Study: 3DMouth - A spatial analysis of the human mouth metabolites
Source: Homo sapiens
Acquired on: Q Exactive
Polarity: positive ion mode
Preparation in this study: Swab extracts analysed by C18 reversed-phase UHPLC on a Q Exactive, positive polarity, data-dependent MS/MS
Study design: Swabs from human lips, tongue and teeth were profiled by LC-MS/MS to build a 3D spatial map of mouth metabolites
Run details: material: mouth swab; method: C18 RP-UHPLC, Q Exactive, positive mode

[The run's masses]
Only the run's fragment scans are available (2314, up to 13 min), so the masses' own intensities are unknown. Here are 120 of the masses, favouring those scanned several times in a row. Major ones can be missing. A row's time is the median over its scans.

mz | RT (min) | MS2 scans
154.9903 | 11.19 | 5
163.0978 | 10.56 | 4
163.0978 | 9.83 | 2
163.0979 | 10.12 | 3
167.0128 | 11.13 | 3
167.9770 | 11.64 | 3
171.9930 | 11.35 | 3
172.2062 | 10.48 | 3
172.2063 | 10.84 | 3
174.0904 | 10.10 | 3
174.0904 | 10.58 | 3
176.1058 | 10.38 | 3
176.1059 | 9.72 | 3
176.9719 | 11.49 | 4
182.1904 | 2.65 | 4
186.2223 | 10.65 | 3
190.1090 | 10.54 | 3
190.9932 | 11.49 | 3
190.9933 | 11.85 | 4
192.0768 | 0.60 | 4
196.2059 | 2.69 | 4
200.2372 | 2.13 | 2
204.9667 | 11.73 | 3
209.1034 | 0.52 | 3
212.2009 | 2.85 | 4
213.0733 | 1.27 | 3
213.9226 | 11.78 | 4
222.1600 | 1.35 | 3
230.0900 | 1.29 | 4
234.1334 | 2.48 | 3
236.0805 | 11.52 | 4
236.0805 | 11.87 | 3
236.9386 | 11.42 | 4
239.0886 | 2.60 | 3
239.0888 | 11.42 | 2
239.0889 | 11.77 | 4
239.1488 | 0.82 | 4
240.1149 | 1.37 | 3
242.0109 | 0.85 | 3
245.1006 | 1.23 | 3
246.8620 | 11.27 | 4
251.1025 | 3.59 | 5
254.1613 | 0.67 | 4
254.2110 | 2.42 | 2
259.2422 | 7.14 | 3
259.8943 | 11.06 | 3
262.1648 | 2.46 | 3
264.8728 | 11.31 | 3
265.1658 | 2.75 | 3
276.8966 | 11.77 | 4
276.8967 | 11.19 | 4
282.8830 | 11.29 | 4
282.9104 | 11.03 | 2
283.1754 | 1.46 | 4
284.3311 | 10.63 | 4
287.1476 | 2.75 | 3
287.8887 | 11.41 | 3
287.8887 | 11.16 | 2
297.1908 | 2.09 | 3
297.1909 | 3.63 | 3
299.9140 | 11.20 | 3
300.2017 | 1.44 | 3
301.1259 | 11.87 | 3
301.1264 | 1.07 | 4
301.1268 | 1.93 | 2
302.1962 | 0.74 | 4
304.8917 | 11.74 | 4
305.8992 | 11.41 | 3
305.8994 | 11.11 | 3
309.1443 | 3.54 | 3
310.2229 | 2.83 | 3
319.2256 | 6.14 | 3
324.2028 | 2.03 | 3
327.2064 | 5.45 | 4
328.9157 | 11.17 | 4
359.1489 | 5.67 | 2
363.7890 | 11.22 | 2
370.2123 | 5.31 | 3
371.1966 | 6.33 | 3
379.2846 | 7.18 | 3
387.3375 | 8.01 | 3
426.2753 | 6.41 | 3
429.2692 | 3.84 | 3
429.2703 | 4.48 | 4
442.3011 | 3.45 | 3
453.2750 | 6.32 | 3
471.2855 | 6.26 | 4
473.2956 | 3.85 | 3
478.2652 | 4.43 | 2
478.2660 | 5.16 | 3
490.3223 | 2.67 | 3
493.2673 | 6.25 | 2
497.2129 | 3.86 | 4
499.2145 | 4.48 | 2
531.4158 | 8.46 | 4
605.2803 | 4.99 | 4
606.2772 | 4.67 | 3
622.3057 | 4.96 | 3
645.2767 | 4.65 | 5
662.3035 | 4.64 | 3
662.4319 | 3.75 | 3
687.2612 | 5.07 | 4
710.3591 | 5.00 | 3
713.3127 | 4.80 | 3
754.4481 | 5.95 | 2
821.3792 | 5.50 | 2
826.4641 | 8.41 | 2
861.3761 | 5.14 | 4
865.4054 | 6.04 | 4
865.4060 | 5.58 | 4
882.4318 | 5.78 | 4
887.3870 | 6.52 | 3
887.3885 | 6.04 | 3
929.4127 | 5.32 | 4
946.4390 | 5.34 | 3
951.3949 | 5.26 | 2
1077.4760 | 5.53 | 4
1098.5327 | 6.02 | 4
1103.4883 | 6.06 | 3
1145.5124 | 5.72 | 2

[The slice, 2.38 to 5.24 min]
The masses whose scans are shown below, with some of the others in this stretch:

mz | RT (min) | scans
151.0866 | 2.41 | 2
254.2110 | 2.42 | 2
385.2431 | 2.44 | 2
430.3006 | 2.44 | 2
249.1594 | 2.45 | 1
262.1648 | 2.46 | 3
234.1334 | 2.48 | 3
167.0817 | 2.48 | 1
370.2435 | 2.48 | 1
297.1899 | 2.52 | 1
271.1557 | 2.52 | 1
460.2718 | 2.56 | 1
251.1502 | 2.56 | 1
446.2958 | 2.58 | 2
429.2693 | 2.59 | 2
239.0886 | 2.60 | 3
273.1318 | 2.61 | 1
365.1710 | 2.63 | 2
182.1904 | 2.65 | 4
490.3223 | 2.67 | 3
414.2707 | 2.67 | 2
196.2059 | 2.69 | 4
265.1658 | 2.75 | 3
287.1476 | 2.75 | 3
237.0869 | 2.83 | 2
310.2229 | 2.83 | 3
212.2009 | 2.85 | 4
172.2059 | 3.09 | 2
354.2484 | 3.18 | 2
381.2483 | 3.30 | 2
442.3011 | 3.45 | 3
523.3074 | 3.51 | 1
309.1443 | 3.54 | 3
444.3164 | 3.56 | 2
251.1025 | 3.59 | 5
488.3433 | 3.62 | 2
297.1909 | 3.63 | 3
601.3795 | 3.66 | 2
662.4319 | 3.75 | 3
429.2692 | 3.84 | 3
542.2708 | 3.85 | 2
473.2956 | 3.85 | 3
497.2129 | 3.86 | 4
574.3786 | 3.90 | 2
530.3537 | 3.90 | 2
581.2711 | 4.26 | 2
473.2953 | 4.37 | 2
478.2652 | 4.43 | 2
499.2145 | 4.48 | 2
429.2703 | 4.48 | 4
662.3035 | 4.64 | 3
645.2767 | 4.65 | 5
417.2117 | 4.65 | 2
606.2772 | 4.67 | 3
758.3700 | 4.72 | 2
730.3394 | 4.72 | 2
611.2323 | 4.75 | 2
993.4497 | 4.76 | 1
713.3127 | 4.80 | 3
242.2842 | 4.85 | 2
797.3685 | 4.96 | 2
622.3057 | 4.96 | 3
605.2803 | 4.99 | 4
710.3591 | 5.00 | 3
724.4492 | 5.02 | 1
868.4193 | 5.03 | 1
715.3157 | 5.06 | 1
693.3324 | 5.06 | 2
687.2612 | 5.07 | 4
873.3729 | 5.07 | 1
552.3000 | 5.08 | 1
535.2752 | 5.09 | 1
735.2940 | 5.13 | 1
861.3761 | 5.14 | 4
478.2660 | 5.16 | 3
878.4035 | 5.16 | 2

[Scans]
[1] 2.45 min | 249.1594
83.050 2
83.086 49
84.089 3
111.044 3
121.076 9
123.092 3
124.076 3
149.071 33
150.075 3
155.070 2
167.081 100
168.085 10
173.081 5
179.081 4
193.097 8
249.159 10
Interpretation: Fragments: 167.081 C8H11N2O2+, 149.071 C8H9N2O+, 121.076 C7H9N2+, 83.086 C6H11+. Likely formula C14H20N2O2 ([M+H]+, ion C14H21N2O2+).

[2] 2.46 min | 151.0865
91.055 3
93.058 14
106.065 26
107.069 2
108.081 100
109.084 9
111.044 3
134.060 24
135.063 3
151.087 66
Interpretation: Fragment formulas: 134.060 C8H8NO+, 108.081 C7H10N+, 106.065 C7H8N+. Likely formula C8H10N2O ([M+H]+, ion C8H11N2O+). Likely class: Benzene and substituted derivatives.
Chance of each structure for C8H10N2O [M+H]+: (4-methylphenyl)urea, Cc1ccc(NC(N)=O)cc1: 0.16; (3-methylphenyl)urea, Cc1cccc(NC(N)=O)c1: 0.05; (2-methylphenyl)urea, Cc1ccccc1NC(N)=O: 0.05; something else: 0.74

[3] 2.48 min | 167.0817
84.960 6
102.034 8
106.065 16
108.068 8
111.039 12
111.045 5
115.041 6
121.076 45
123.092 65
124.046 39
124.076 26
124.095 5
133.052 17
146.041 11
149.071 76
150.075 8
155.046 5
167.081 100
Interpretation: Fragments: 149.071 C8H9N2O+, 123.092 C7H11N2+, 121.076 C7H9N2+. Likely formula C8H10N2O2 ([M+H]+, ion C8H11N2O2+).

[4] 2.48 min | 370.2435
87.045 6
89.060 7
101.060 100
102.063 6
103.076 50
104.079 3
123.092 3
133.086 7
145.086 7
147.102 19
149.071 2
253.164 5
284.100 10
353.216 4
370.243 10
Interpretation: Fragment formulas: 103.076 C5H11O2+, 101.060 C5H9O2+. Likely formula C16H32O8 ([M+NH4]+, ion C16H36NO8+).
Chance of each structure for C16H32O8 [M+NH4]+: CCC(=O)OCCOCCOCCOCCOCCOCCOC: 0.19; COCCOCCOCCOCCOCCOCCOCC1CO1: 0.13; COCCOCCOCCOCCOCCOCCOCCC=O: 0.09; COCCOCCOCCOCCOCCOCCOCC(C)=O (in silico): 0.04; something else: 0.55

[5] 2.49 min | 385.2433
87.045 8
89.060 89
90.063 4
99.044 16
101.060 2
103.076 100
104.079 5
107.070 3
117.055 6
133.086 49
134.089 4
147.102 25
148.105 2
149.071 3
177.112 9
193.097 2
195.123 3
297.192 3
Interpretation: Ion formula C17H37O9+; adduct and structure open. Likely class: Organooxygen compounds.

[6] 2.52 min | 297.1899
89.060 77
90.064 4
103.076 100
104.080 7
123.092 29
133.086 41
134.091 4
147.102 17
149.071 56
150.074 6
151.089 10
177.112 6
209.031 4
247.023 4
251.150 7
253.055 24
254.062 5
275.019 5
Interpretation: Assigned ions: 147.102 C7H15O3+, 103.076 C5H11O2+, 89.060 C4H9O2+. Likely formula C13H28O7 ([M+H]+, ion C13H29O7+).
Chance of each structure for C13H28O7 [M+H]+: hexaethylene glycol monomethyl ether, COCCOCCOCCOCCOCCOCCO: 0.53; something else: 0.47

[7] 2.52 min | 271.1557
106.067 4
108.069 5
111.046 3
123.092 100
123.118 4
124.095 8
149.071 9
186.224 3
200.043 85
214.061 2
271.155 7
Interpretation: Fragments: 149.071 C8H9N2O+, 123.092 C7H11N2+. Likely formula C15H18N4O ([M+H]+, ion C15H19N4O+).
Chance of each structure for C15H18N4O [M+H]+: 1,3-bis(5-amino-2-methylphenyl)urea, Cc1ccc(N)cc1NC(=O)Nc1cc(N)ccc1C: 0.18; 1,3-bis(3-amino-4-methylphenyl)urea, Cc1ccc(NC(=O)Nc2ccc(C)c(N)c2)cc1N: 0.18; 1,3-bis(3-amino-2-methylphenyl)urea, Cc1c(N)cccc1NC(=O)Nc1cccc(N)c1C: 0.06; 1-(3-amino-4-methylphenyl)-3-(5-amino-2-methylphenyl)urea, Cc1ccc(NC(=O)Nc2cc(N)ccc2C)cc1N: 0.04; something else: 0.54

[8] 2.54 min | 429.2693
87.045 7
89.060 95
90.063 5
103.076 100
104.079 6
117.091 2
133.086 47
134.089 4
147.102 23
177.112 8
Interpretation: Fragments: 103.076 C5H11O2+, 89.060 C4H9O2+. Likely nonaethylene glycol monomethyl ether, COCCOCCOCCOCCOCCOCCOCCOCCOCCO (C19H40O10, [M+H]+).
Chance of each structure for C19H40O10 [M+H]+: nonaethylene glycol monomethyl ether, COCCOCCOCCOCCOCCOCCOCCOCCOCCO: 0.76; something else: 0.24

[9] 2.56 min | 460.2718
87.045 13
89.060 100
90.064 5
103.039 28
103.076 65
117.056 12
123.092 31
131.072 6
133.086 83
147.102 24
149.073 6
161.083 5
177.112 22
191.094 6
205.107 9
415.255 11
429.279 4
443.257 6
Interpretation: Fragments: 103.076 C5H11O2+, 89.060 C4H9O2+. Likely formula C19H38O11 ([M+NH4]+, ion C19H42NO11+). Likely class: Carboxylic acids and derivatives.
Chance of each structure for C19H38O11 [M+NH4]+: O=C(O)CCOCCOCCOCCOCCOCCOCCOCCOCCO: 0.11; COC(=O)COCCOCCOCCOCCOCCOCCOCCOCCO: 0.09; something else: 0.80

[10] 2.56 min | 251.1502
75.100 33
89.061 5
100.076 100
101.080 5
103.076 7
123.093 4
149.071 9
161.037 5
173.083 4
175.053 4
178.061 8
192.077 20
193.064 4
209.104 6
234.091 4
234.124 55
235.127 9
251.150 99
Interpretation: Assigned product ions: 234.124 C12H16N3O2+, 100.076 C5H10NO+. Likely formula C12H18N4O2 ([M+H]+, ion C12H19N4O2+).

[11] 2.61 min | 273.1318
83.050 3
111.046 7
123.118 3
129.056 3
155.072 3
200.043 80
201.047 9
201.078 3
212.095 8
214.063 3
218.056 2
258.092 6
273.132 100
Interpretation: Appears at about the same time as scan 10, and together they fit one molecule, C12H18N4O2, as [M+H]+ there and [M+Na]+ here. So this ion is probably C12H18N4NaO2+.

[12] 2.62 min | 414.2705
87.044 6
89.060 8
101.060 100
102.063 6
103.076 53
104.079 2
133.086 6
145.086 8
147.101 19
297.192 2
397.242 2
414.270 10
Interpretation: Peaks explained: 103.076 C5H11O2+, 101.060 C5H9O2+. Likely formula C18H36O9 ([M+NH4]+, ion C18H40NO9+).
Chance of each structure for C18H36O9 [M+NH4]+: CCOC(=O)CCOCCOCCOCCOCCOCCOCCOC: 0.38; COCCOCCOCCOCCOCCOCCOCCOCCC=O: 0.15; COCCOCCOCCOCCOCCOCCOCCCC(=O)OC (in silico): 0.04; something else: 0.43

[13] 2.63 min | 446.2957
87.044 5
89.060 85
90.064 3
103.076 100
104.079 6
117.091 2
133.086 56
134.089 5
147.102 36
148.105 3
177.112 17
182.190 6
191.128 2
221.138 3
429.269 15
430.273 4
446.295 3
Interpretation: Elutes with scan 8, and together they fit one molecule, C19H40O10, as [M+H]+ there and [M+NH4]+ here. So this ion is probably C19H44NO10+.
Chance of each structure for C19H40O10 [M+NH4]+: nonaethylene glycol monomethyl ether, COCCOCCOCCOCCOCCOCCOCCOCCOCCO: 0.50; something else: 0.50

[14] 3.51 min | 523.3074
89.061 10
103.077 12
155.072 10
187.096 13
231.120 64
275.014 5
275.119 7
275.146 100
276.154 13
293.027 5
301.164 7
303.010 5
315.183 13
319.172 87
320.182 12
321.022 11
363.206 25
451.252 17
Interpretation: Likely formula C23H48O11 ([M+Na]+, ion C23H48NaO11+). Likely class: Organooxygen compounds. Another ion of the same compound would help confirm this.

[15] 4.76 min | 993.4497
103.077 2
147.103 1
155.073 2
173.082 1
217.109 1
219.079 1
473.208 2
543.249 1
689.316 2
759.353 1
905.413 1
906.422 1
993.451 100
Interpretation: Likely formula C44H74O23 ([M+Na]+, ion C44H74NaO23+). Another ion of the same compound would help confirm this.

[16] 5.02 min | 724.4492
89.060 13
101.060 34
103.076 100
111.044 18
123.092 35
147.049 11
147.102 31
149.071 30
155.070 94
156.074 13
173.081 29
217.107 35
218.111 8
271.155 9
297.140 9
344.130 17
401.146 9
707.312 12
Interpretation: By mass alone: 89.060 C4H9O2+. No formula scored well. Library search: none.

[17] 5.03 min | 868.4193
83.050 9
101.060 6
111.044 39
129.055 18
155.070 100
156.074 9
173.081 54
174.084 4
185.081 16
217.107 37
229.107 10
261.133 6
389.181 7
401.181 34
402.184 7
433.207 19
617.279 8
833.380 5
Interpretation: Fragment formulas: 217.107 C10H17O5+, 173.081 C8H13O4+, 111.044 C6H7O2+. Tentative composition C39H66NO20+.

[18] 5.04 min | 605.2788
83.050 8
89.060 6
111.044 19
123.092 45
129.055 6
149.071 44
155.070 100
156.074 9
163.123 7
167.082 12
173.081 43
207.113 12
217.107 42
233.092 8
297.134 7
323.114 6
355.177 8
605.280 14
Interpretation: Tentative composition C28H45O14+. A better scan would help confirm this.

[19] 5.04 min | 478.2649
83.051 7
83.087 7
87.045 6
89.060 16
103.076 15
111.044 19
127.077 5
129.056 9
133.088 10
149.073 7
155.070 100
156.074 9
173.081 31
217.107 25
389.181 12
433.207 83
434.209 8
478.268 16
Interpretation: Losses from the precursor: C2H7N to 433.207. Likely formula C22H36O10 ([M+NH4]+, ion C22H40NO10+). A better scan would help confirm this.

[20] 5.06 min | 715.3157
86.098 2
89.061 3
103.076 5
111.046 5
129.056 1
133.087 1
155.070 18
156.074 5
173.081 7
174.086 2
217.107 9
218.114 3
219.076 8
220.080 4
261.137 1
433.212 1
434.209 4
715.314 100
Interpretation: By mass alone: 89.061 C4H9O2+, 86.098 C5H12N+. No formula scored well. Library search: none.

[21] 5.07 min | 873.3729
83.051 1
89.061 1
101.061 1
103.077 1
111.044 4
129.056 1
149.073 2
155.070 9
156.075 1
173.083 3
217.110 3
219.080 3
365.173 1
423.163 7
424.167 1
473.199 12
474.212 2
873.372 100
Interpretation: Tentative composition C39H62NaO20+. Another ion of the same compound would help confirm this.

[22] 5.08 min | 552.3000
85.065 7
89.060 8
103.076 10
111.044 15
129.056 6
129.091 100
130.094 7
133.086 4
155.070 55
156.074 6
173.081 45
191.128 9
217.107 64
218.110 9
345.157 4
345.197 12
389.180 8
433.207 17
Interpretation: Fragment formulas: 433.207 C20H33O10+, 217.107 C10H17O5+, 173.081 C8H13O4+, 129.091 C7H13O2+. Tentative composition C25H46NO12+.

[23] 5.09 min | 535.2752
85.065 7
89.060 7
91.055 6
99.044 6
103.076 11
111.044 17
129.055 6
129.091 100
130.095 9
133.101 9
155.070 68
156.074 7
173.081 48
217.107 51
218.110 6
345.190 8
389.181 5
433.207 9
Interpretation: By mass alone: 89.060 C4H9O2+. Ranked ion formulas (unconfirmed): C25H43O12+, score 0.21. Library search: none.

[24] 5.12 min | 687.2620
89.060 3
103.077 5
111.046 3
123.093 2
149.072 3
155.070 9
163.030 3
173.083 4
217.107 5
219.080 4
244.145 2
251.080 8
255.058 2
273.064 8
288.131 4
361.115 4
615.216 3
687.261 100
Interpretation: Likely formula C30H48O15 ([M+K]+, ion C30H48KO15+). Likely class: Carboxylic acids and derivatives. Another ion of the same compound would help confirm this.

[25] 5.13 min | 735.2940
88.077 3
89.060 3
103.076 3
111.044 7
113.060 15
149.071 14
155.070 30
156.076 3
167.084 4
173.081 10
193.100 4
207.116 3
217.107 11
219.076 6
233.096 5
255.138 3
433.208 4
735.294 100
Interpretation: By mass alone: 89.060 C4H9O2+, 88.077 C4H10NO+. No formula scored well. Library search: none.

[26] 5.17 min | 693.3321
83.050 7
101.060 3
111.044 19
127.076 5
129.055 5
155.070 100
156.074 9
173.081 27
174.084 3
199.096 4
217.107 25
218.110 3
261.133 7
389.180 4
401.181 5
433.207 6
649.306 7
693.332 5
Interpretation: Likely formula C32H52O16 ([M+H]+, ion C32H53O16+).

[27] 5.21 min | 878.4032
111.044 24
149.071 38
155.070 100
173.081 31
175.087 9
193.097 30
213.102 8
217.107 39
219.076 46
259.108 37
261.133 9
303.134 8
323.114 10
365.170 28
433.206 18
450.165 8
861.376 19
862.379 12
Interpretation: Losses from the precursor: NH3 to 861.376. Fragments: 219.076 C11H11N2O3+, 193.097 C10H13N2O2+, 149.071 C8H9N2O+, 111.044 C6H7O2+. Tentative composition C41H60N5O16+.

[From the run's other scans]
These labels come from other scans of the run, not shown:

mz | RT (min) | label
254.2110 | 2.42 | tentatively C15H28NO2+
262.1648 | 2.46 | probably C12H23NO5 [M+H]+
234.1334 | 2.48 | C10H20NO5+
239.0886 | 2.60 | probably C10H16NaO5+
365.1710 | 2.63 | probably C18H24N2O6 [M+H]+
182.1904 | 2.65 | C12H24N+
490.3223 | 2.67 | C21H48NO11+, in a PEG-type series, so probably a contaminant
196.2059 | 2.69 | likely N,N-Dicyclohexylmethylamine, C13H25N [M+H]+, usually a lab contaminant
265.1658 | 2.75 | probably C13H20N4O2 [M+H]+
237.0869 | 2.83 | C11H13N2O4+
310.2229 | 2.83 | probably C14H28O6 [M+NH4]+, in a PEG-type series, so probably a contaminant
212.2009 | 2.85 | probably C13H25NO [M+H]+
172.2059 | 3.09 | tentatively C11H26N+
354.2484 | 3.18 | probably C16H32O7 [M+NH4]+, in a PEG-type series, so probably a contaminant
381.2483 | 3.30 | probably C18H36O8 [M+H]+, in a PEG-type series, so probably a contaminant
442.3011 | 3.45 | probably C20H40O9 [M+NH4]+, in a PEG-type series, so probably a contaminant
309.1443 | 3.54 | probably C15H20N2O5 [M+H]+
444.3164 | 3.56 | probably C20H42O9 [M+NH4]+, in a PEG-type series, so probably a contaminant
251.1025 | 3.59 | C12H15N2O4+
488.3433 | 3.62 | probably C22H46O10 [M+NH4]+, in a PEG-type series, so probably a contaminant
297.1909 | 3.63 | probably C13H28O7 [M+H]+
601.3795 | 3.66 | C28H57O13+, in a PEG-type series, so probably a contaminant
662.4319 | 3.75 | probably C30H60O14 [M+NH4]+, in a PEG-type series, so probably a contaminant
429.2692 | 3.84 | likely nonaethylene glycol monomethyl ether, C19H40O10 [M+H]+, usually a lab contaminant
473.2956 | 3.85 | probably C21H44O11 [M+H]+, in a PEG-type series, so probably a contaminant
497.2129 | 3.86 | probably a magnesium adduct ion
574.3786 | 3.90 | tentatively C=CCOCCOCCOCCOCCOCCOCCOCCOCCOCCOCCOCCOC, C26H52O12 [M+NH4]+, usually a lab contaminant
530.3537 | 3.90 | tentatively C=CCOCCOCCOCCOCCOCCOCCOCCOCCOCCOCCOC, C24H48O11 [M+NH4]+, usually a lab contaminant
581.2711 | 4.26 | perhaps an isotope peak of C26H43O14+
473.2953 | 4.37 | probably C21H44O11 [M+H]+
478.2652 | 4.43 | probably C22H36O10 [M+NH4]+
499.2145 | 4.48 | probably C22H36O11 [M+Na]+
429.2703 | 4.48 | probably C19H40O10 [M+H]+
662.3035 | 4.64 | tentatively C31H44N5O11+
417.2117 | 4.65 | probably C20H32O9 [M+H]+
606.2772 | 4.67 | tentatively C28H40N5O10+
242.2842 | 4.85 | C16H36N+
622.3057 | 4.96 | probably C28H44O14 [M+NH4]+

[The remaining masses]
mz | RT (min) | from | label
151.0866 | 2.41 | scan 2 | probably C8H10N2O [M+H]+
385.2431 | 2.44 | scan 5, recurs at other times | C17H37O9+ (perhaps background, or a peak's tail)
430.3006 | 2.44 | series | probably an ethoxylated polymer, in a series with steps of C2H4O
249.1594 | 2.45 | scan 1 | probably C14H20N2O2 [M+H]+
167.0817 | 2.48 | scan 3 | probably C8H10N2O2 [M+H]+
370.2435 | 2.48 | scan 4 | probably C16H32O8 [M+NH4]+
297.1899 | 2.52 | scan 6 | probably C13H28O7 [M+H]+
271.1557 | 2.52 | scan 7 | probably C15H18N4O [M+H]+
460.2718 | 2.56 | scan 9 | probably C19H38O11 [M+NH4]+
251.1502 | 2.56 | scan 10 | probably C12H18N4O2 [M+H]+
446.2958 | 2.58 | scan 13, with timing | probably [M+NH4]+ of the molecule that gives 429.2693 (likely nonaethylene glycol monomethyl ether), usually a lab contaminant
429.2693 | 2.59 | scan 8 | likely nonaethylene glycol monomethyl ether, C19H40O10 [M+H]+, usually a lab contaminant
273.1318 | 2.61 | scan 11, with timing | probably [M+Na]+ of the molecule that gives 251.1502 (C12H18N4O2)
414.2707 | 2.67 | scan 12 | probably C18H36O9 [M+NH4]+
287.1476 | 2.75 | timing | probably [M+Na]+ of the molecule that gives 265.1658 (C13H20N4O2)
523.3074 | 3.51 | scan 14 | probably C23H48O11 [M+Na]+
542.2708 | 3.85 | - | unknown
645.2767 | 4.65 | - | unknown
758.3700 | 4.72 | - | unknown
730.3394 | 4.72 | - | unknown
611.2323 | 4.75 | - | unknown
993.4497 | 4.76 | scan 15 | probably C44H74O23 [M+Na]+
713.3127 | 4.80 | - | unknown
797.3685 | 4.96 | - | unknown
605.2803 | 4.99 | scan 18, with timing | probably [M+H]+ of the molecule that gives 622.3057 (C28H44O14)
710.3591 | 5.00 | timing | probably [M+NH4]+ of the molecule that gives 693.3324 (C32H52O16)
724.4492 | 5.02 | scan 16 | unknown
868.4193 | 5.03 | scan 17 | tentatively C39H66NO20+
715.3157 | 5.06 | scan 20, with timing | probably [M+Na]+ of the molecule that gives 693.3324 (C32H52O16)
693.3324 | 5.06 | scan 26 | probably C32H52O16 [M+H]+
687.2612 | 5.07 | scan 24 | probably C30H48O15 [M+K]+
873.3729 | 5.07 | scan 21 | tentatively C39H62NaO20+
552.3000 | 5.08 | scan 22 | tentatively C25H46NO12+
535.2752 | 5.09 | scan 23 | unknown
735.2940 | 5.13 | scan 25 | unknown
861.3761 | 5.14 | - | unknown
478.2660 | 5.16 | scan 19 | probably C22H36O10 [M+NH4]+
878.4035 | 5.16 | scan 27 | tentatively C41H60N5O16+

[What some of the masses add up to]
- At 2.56 min, 2 masses probably come from one molecule, C12H18N4O2: 251.1502 [M+H]+ and 273.1318 [M+Na]+.
- At 2.59 min, 2 masses probably come from one molecule, likely nonaethylene glycol monomethyl ether (C19H40O10), usually a lab contaminant: 429.2693 [M+H]+ and 446.2958 [M+NH4]+.
- At 2.75 min, 2 masses probably come from one molecule, C13H20N4O2: 265.1658 [M+H]+ and 287.1476 [M+Na]+.
- At 4.96 min, 2 masses probably come from one molecule, C28H44O14: 622.3057 [M+NH4]+ and 605.2803 [M+H]+.
- At 5.06 min, 3 masses probably come from one molecule, C32H52O16: 693.3324 [M+H]+, 715.3157 [M+Na]+ and 710.3591 [M+NH4]+.